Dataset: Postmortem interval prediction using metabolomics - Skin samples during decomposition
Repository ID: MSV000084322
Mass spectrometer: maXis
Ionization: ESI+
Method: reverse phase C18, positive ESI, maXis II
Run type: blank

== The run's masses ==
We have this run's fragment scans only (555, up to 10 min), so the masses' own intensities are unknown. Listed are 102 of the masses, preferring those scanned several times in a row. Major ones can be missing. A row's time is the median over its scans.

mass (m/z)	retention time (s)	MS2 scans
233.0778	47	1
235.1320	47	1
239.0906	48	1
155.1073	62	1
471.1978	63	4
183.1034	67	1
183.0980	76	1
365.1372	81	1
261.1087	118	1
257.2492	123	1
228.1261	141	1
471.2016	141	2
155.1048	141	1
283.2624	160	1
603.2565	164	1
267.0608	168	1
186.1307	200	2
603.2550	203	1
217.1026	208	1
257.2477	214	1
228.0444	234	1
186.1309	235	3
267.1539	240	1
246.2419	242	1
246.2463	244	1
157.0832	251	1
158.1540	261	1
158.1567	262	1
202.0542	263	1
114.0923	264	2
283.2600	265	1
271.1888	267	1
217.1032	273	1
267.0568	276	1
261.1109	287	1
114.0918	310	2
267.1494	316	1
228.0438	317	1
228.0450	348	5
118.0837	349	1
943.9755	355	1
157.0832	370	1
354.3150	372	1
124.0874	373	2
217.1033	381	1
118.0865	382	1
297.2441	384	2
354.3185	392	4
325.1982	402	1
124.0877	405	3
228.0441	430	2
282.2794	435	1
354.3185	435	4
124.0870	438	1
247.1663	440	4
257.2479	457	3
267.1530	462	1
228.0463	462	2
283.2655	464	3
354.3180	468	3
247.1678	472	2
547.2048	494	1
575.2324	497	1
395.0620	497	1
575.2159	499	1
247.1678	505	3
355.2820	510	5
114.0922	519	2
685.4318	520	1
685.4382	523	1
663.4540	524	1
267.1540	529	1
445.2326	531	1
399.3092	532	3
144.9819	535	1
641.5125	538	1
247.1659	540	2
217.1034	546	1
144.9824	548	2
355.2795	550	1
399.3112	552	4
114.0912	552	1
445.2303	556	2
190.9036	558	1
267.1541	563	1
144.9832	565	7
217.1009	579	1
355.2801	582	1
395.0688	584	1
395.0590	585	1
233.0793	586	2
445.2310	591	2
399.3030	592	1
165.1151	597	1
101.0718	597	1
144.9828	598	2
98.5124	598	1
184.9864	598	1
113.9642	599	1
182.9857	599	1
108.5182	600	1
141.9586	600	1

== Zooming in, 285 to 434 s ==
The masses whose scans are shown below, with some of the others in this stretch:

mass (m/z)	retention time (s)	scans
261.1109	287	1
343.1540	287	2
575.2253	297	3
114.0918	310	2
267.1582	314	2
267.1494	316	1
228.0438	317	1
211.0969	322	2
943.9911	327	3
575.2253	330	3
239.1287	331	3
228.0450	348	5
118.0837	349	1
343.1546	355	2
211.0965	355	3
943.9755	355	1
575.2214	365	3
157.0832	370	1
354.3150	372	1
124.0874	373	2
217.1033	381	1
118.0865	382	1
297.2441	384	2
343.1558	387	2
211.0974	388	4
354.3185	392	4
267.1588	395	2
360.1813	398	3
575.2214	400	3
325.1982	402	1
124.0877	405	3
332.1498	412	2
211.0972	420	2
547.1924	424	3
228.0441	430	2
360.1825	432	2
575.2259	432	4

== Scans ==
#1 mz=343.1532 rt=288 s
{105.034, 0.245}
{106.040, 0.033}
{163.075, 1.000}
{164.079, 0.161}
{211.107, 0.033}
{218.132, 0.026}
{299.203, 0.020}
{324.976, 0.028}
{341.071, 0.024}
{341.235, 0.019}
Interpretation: [M+H]+ of C20H22O5; best candidate, uncertain: Di(propylene glycol) dibenzoate, CC(COCC(C)OC(=O)c1ccccc1)OC(=O)c1ccccc1. Estimated probability 0.61. Likely class: Benzene and substituted derivatives.
Peaks:
  105.034: C7H5O+
  163.075: C10H11O2+
Possible structures for C20H22O5 [M+H]+ (probability):
  Di(propylene glycol) dibenzoate, CC(COCC(C)OC(=O)c1ccccc1)OC(=O)c1ccccc1, p=0.61
  2-(2-benzoyloxypropoxy)propyl benzoate, CC(COC(=O)c1ccccc1)OCC(C)OC(=O)c1ccccc1, p=0.11
  3-(3-benzoyloxypropoxy)propyl benzoate, O=C(OCCCOCCCOC(=O)c1ccccc1)c1ccccc1, p=0.10
  2-(1-benzoyloxypropan-2-yloxy)propyl benzoate, CC(COC(=O)c1ccccc1)OC(C)COC(=O)c1ccccc1, p=0.09
  something else, p=0.09

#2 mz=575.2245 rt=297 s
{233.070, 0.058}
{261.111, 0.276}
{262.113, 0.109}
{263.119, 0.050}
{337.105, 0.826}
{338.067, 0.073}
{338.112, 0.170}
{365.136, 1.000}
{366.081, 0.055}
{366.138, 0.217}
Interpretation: C31H36NaO9+; most likely C31H36O9 as [M+Na]+. No structure assigned. Estimated probability 0.78.

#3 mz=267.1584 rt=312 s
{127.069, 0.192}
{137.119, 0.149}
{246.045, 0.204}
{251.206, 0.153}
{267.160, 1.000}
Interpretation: Tentative composition C15H23O4+. This scan alone may not settle the call.

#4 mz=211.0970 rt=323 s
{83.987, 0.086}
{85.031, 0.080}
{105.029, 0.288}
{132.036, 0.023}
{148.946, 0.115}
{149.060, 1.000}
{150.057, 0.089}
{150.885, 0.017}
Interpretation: [M+H]+ of C11H14O4, probably 2-(2-Hydroxyethoxy)ethyl benzoate, O=C(OCCOCCO)c1ccccc1. Estimated probability 0.77. Likely class: Benzene and substituted derivatives. This scan alone may not settle the call.
Peaks:
  149.060: C9H9O2+ (*CCOC(=O)c1ccccc1)
Possible structures for C11H14O4 [M+H]+ (probability):
  2-(2-Hydroxyethoxy)ethyl benzoate, O=C(OCCOCCO)c1ccccc1, p=0.77
  something else, p=0.23

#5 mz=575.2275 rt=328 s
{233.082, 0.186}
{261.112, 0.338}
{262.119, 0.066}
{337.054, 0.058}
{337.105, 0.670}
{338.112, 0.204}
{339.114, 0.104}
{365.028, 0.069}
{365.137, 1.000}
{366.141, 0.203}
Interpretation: C31H36NaO9+; most likely C31H36O9 as [M+Na]+. No structure assigned. Estimated probability 0.77.
Peaks:
  233.082: C13H13O4+

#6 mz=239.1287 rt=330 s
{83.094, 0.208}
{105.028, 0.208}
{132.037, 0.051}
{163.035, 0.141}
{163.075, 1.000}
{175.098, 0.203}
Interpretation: C13H19O4+; most likely C13H18O4 as [M+H]+. No structure assigned. Estimated probability 0.87. Likely class: Benzene and substituted derivatives. This scan alone may not settle the call.
Peaks:
  163.075: C10H11O2+ (C3H8O2 lost)
  175.098: C8H15O4+ (C5H4 lost)

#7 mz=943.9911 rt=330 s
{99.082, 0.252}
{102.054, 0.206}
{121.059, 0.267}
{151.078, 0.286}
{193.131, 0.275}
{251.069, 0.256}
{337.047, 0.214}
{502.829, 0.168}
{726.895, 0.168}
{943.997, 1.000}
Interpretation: Small ions: 102.054 C4H8NO2+, 99.082 C6H11O+.

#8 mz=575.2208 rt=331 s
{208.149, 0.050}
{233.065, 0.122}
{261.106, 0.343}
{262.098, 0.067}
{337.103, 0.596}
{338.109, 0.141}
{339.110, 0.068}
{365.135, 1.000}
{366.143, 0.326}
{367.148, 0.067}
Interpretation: C31H36NaO9+; most likely C31H36O9 as [M+Na]+. No structure assigned. Estimated probability 0.76.
Peaks:
  337.103: C18H18NaO5+

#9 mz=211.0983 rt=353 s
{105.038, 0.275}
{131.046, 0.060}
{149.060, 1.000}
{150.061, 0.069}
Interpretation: [M+H]+ of C11H14O4, probably 2-(2-Hydroxyethoxy)ethyl benzoate, O=C(OCCOCCO)c1ccccc1. Estimated probability 0.74. Likely class: Benzene and substituted derivatives. This scan alone may not settle the call.
Peaks:
  149.060: C9H9O2+ (*CCOC(=O)c1ccccc1)
Possible structures for C11H14O4 [M+H]+ (probability):
  2-(2-Hydroxyethoxy)ethyl benzoate, O=C(OCCOCCO)c1ccccc1, p=0.74
  something else, p=0.26

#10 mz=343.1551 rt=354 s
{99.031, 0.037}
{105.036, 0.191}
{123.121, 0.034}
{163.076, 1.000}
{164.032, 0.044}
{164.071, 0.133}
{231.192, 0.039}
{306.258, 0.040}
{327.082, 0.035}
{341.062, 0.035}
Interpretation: [M+H]+ of C20H22O5; best candidate, uncertain: Di(propylene glycol) dibenzoate, CC(COCC(C)OC(=O)c1ccccc1)OC(=O)c1ccccc1. This scan alone may not settle the call. Estimated probability 0.54.
Peaks:
  163.076: C10H11O2+
Possible structures for C20H22O5 [M+H]+ (probability):
  Di(propylene glycol) dibenzoate, CC(COCC(C)OC(=O)c1ccccc1)OC(=O)c1ccccc1, p=0.54
  2-(2-benzoyloxypropoxy)propyl benzoate, CC(COC(=O)c1ccccc1)OCC(C)OC(=O)c1ccccc1, p=0.07
  3-(3-benzoyloxypropoxy)propyl benzoate, O=C(OCCCOCCCOC(=O)c1ccccc1)c1ccccc1, p=0.06
  something else, p=0.33

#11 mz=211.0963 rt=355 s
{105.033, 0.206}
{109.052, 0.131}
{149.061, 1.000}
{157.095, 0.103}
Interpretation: [M+H]+ of C11H14O4, probably 2-(2-Hydroxyethoxy)ethyl benzoate, O=C(OCCOCCO)c1ccccc1. Estimated probability 0.71. Likely class: Benzene and substituted derivatives.
Peaks:
  105.033: C7H5O+ benzoyl
  149.061: C9H9O2+ (*CCOC(=O)c1ccccc1)
Possible structures for C11H14O4 [M+H]+ (probability):
  2-(2-Hydroxyethoxy)ethyl benzoate, O=C(OCCOCCO)c1ccccc1, p=0.71
  something else, p=0.29

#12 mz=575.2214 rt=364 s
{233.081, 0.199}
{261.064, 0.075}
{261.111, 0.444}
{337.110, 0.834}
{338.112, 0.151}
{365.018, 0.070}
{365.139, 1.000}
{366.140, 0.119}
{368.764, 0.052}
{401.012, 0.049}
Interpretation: C31H36NaO9+; most likely C31H36O9 as [M+Na]+. No structure assigned. Estimated probability 0.77.
Peaks:
  337.110: C20H17O5+

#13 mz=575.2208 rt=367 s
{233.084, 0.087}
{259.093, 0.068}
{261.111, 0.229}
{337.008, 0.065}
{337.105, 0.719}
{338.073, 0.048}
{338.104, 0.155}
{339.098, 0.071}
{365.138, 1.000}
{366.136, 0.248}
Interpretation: C31H36NaO9+; most likely C31H36O9 as [M+Na]+. No structure assigned. Estimated probability 0.78.
Peaks:
  259.093: C13H16NaO4+
  339.098: C21H16NaO3+

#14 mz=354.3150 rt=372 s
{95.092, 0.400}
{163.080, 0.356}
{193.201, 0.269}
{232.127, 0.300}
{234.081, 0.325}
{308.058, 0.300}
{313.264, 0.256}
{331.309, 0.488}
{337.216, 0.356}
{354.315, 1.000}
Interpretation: Tentative composition C23H41NNa+. This ion alone may not settle the call. Some main peaks are unassigned, so the spectrum may be mixed.

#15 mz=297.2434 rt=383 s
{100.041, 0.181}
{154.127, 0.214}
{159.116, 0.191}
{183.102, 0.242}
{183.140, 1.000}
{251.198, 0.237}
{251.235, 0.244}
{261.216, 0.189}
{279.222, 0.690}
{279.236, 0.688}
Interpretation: Composition C18H33O3+; not identified further. This scan alone may not settle the call.

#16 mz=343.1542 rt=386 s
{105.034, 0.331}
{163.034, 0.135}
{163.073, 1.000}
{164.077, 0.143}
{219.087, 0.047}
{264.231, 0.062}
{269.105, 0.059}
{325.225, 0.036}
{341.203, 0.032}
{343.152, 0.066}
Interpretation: Composition C20H23O5+; not identified further. This scan alone may not settle the call. Some main peaks are unassigned, so the spectrum may be mixed.

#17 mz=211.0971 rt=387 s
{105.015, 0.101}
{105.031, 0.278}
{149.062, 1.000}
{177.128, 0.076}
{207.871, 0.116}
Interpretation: Tentative composition C11H15O4+. Some main peaks are unassigned, so the spectrum may be mixed.

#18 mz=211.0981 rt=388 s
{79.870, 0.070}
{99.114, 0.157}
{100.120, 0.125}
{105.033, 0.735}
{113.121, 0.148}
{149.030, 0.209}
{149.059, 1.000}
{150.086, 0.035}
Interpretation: [M+H]+ of C11H14O4, probably 2-(2-Hydroxyethoxy)ethyl benzoate, O=C(OCCOCCO)c1ccccc1. Estimated probability 0.71. Likely class: Benzene and substituted derivatives. This scan alone may not settle the call.
Peaks:
  105.033: C7H5O+ benzoyl
  149.059: C9H9O2+ (*CCOC(=O)c1ccccc1)
Possible structures for C11H14O4 [M+H]+ (probability):
  2-(2-Hydroxyethoxy)ethyl benzoate, O=C(OCCOCCO)c1ccccc1, p=0.71
  something else, p=0.29

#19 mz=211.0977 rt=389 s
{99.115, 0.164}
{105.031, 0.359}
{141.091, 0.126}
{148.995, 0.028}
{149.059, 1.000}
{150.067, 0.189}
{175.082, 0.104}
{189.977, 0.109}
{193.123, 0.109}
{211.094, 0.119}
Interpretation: [M+H]+ of C11H14O4, probably 2-(2-Hydroxyethoxy)ethyl benzoate, O=C(OCCOCCO)c1ccccc1. Estimated probability 0.73. Likely class: Benzene and substituted derivatives.
Peaks:
  141.091: C8H13O2+ (C3H2O2 lost)
  149.059: C9H9O2+ (*CCOC(=O)c1ccccc1)
Possible structures for C11H14O4 [M+H]+ (probability):
  2-(2-Hydroxyethoxy)ethyl benzoate, O=C(OCCOCCO)c1ccccc1, p=0.73
  something else, p=0.27

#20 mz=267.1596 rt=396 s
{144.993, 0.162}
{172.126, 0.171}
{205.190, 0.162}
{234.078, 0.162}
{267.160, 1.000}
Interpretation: Composition C15H23O4+; not identified further. This scan alone may not settle the call.

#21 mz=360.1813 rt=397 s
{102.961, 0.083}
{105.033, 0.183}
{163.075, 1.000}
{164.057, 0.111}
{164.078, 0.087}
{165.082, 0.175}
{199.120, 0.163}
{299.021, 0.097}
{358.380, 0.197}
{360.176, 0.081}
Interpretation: [M+NH4]+ of C20H22O5; best candidate, uncertain: Di(propylene glycol) dibenzoate, CC(COCC(C)OC(=O)c1ccccc1)OC(=O)c1ccccc1. Estimated probability 0.56. Likely class: Benzene and substituted derivatives.
Peaks:
  105.033: C7H5O+
  163.075: C10H11O2+
  164.057: C5H10NO5+
Possible structures for C20H22O5 [M+NH4]+ (probability):
  Di(propylene glycol) dibenzoate, CC(COCC(C)OC(=O)c1ccccc1)OC(=O)c1ccccc1, p=0.56
  2-(2-benzoyloxypropoxy)propyl benzoate, CC(COC(=O)c1ccccc1)OCC(C)OC(=O)c1ccccc1, p=0.12
  2-(1-benzoyloxypropan-2-yloxy)propyl benzoate, CC(COC(=O)c1ccccc1)OC(C)COC(=O)c1ccccc1, p=0.06
  3-(3-benzoyloxypropoxy)propyl benzoate, O=C(OCCCOCCCOC(=O)c1ccccc1)c1ccccc1, p=0.04
  something else, p=0.22

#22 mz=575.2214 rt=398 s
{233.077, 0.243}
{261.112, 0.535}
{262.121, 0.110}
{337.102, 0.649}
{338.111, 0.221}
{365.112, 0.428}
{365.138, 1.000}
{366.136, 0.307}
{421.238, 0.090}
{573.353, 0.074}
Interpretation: C31H36NaO9+; most likely C31H36O9 as [M+Na]+. No structure assigned. Estimated probability 0.75.
Peaks:
  233.077: C11H14NaO4+
  337.102: C18H18NaO5+
  365.112: C23H18NaO3+

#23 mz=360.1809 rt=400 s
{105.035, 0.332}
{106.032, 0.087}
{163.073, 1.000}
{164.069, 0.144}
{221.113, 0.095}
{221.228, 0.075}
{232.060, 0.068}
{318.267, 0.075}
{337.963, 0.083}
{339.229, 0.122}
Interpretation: Composition C20H26NO5+; not identified further. This scan alone may not settle the call. Some main peaks are unassigned, so the spectrum may be mixed.

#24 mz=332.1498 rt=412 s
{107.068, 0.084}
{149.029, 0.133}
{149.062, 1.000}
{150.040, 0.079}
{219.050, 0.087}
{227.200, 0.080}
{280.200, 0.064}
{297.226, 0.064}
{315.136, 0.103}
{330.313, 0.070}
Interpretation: Composition C18H22NO5+; not identified further. This scan alone may not settle the call. Some main peaks are unassigned, so the spectrum may be mixed.

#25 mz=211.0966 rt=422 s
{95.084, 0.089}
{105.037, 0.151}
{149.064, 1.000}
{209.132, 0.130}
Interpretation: Tentative composition C11H15O4+. Some main peaks are unassigned, so the spectrum may be mixed.

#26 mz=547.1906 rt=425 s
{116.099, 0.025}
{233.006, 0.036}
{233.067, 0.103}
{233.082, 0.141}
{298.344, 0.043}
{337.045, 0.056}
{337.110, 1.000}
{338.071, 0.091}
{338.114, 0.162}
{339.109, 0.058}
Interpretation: Formula candidates: C26H31N2O11+, score 0.08.

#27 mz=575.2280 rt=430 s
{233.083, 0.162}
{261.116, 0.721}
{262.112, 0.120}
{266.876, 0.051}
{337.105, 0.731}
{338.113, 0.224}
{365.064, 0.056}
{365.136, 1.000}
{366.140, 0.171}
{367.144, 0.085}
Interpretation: C31H36NaO9+; most likely C31H36O9 as [M+Na]+. No structure assigned. Estimated probability 0.78.
Peaks:
  233.083: C13H13O4+

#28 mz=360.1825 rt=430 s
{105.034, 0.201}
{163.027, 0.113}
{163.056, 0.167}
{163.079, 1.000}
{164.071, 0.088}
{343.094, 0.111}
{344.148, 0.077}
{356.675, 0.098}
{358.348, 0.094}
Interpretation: Composition C20H26NO5+; not identified further. This scan alone may not settle the call. Some main peaks are unassigned, so the spectrum may be mixed.

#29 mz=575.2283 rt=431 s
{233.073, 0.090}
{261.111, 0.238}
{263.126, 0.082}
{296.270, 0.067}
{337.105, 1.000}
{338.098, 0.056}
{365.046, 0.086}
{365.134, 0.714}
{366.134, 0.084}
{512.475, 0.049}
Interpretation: C31H36NaO9+; most likely C31H36O9 as [M+Na]+. No structure assigned. This scan alone may not settle the call. Estimated probability 0.74.
Peaks:
  365.134: C20H22NaO5+

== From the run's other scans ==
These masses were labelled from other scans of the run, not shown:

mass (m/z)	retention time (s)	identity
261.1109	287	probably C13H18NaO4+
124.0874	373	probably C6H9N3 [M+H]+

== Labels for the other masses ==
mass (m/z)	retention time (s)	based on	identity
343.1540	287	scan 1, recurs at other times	tentatively Di(propylene glycol) dibenzoate, C20H22O5 [M+H]+, usually a lab contaminant (perhaps background, or a peak's tail)
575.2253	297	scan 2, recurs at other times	probably C31H36O9 [M+Na]+ (perhaps background, or a peak's tail)
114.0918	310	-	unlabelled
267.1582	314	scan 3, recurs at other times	tentatively C15H23O4+ (perhaps background, or a peak's tail)
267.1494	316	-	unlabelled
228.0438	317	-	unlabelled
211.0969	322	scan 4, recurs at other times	likely 2-(2-Hydroxyethoxy)ethyl benzoate, C11H14O4 [M+H]+, usually a lab contaminant (perhaps background, or a peak's tail)
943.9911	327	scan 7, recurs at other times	unlabelled (perhaps background, or a peak's tail)
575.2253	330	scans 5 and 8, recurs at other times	probably C31H36O9 [M+Na]+ (perhaps background, or a peak's tail)
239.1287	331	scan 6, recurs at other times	probably C13H18O4 [M+H]+ (perhaps background, or a peak's tail)
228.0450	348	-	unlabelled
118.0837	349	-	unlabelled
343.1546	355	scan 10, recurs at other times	tentatively Di(propylene glycol) dibenzoate, C20H22O5 [M+H]+, usually a lab contaminant (perhaps background, or a peak's tail)
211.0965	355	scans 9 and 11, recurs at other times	likely 2-(2-Hydroxyethoxy)ethyl benzoate, C11H14O4 [M+H]+, usually a lab contaminant (perhaps background, or a peak's tail)
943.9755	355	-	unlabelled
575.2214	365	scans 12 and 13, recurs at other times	probably C31H36O9 [M+Na]+ (perhaps background, or a peak's tail)
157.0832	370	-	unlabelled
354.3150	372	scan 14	tentatively C23H41NNa+ (the spectrum may be mixed)
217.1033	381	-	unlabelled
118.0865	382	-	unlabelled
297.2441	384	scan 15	probably C18H33O3+
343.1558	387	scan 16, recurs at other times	probably C20H23O5+ (the spectrum may be mixed) (perhaps background, or a peak's tail)
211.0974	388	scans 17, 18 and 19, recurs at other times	likely 2-(2-Hydroxyethoxy)ethyl benzoate, C11H14O4 [M+H]+, usually a lab contaminant (perhaps background, or a peak's tail)
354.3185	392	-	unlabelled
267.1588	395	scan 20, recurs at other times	probably C15H23O4+ (perhaps background, or a peak's tail)
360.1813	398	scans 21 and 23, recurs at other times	tentatively Di(propylene glycol) dibenzoate, C20H22O5 [M+NH4]+, usually a lab contaminant (perhaps background, or a peak's tail)
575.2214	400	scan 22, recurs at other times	probably C31H36O9 [M+Na]+ (perhaps background, or a peak's tail)
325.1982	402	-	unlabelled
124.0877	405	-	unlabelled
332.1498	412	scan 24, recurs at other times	probably C18H22NO5+ (the spectrum may be mixed) (perhaps background, or a peak's tail)
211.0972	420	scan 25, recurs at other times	tentatively C11H15O4+ (the spectrum may be mixed) (perhaps background, or a peak's tail)
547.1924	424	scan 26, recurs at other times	unlabelled (perhaps background, or a peak's tail)
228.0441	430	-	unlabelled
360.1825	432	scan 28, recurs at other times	probably C20H26NO5+ (the spectrum may be mixed) (perhaps background, or a peak's tail)
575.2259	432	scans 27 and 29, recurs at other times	probably C31H36O9 [M+Na]+ (perhaps background, or a peak's tail)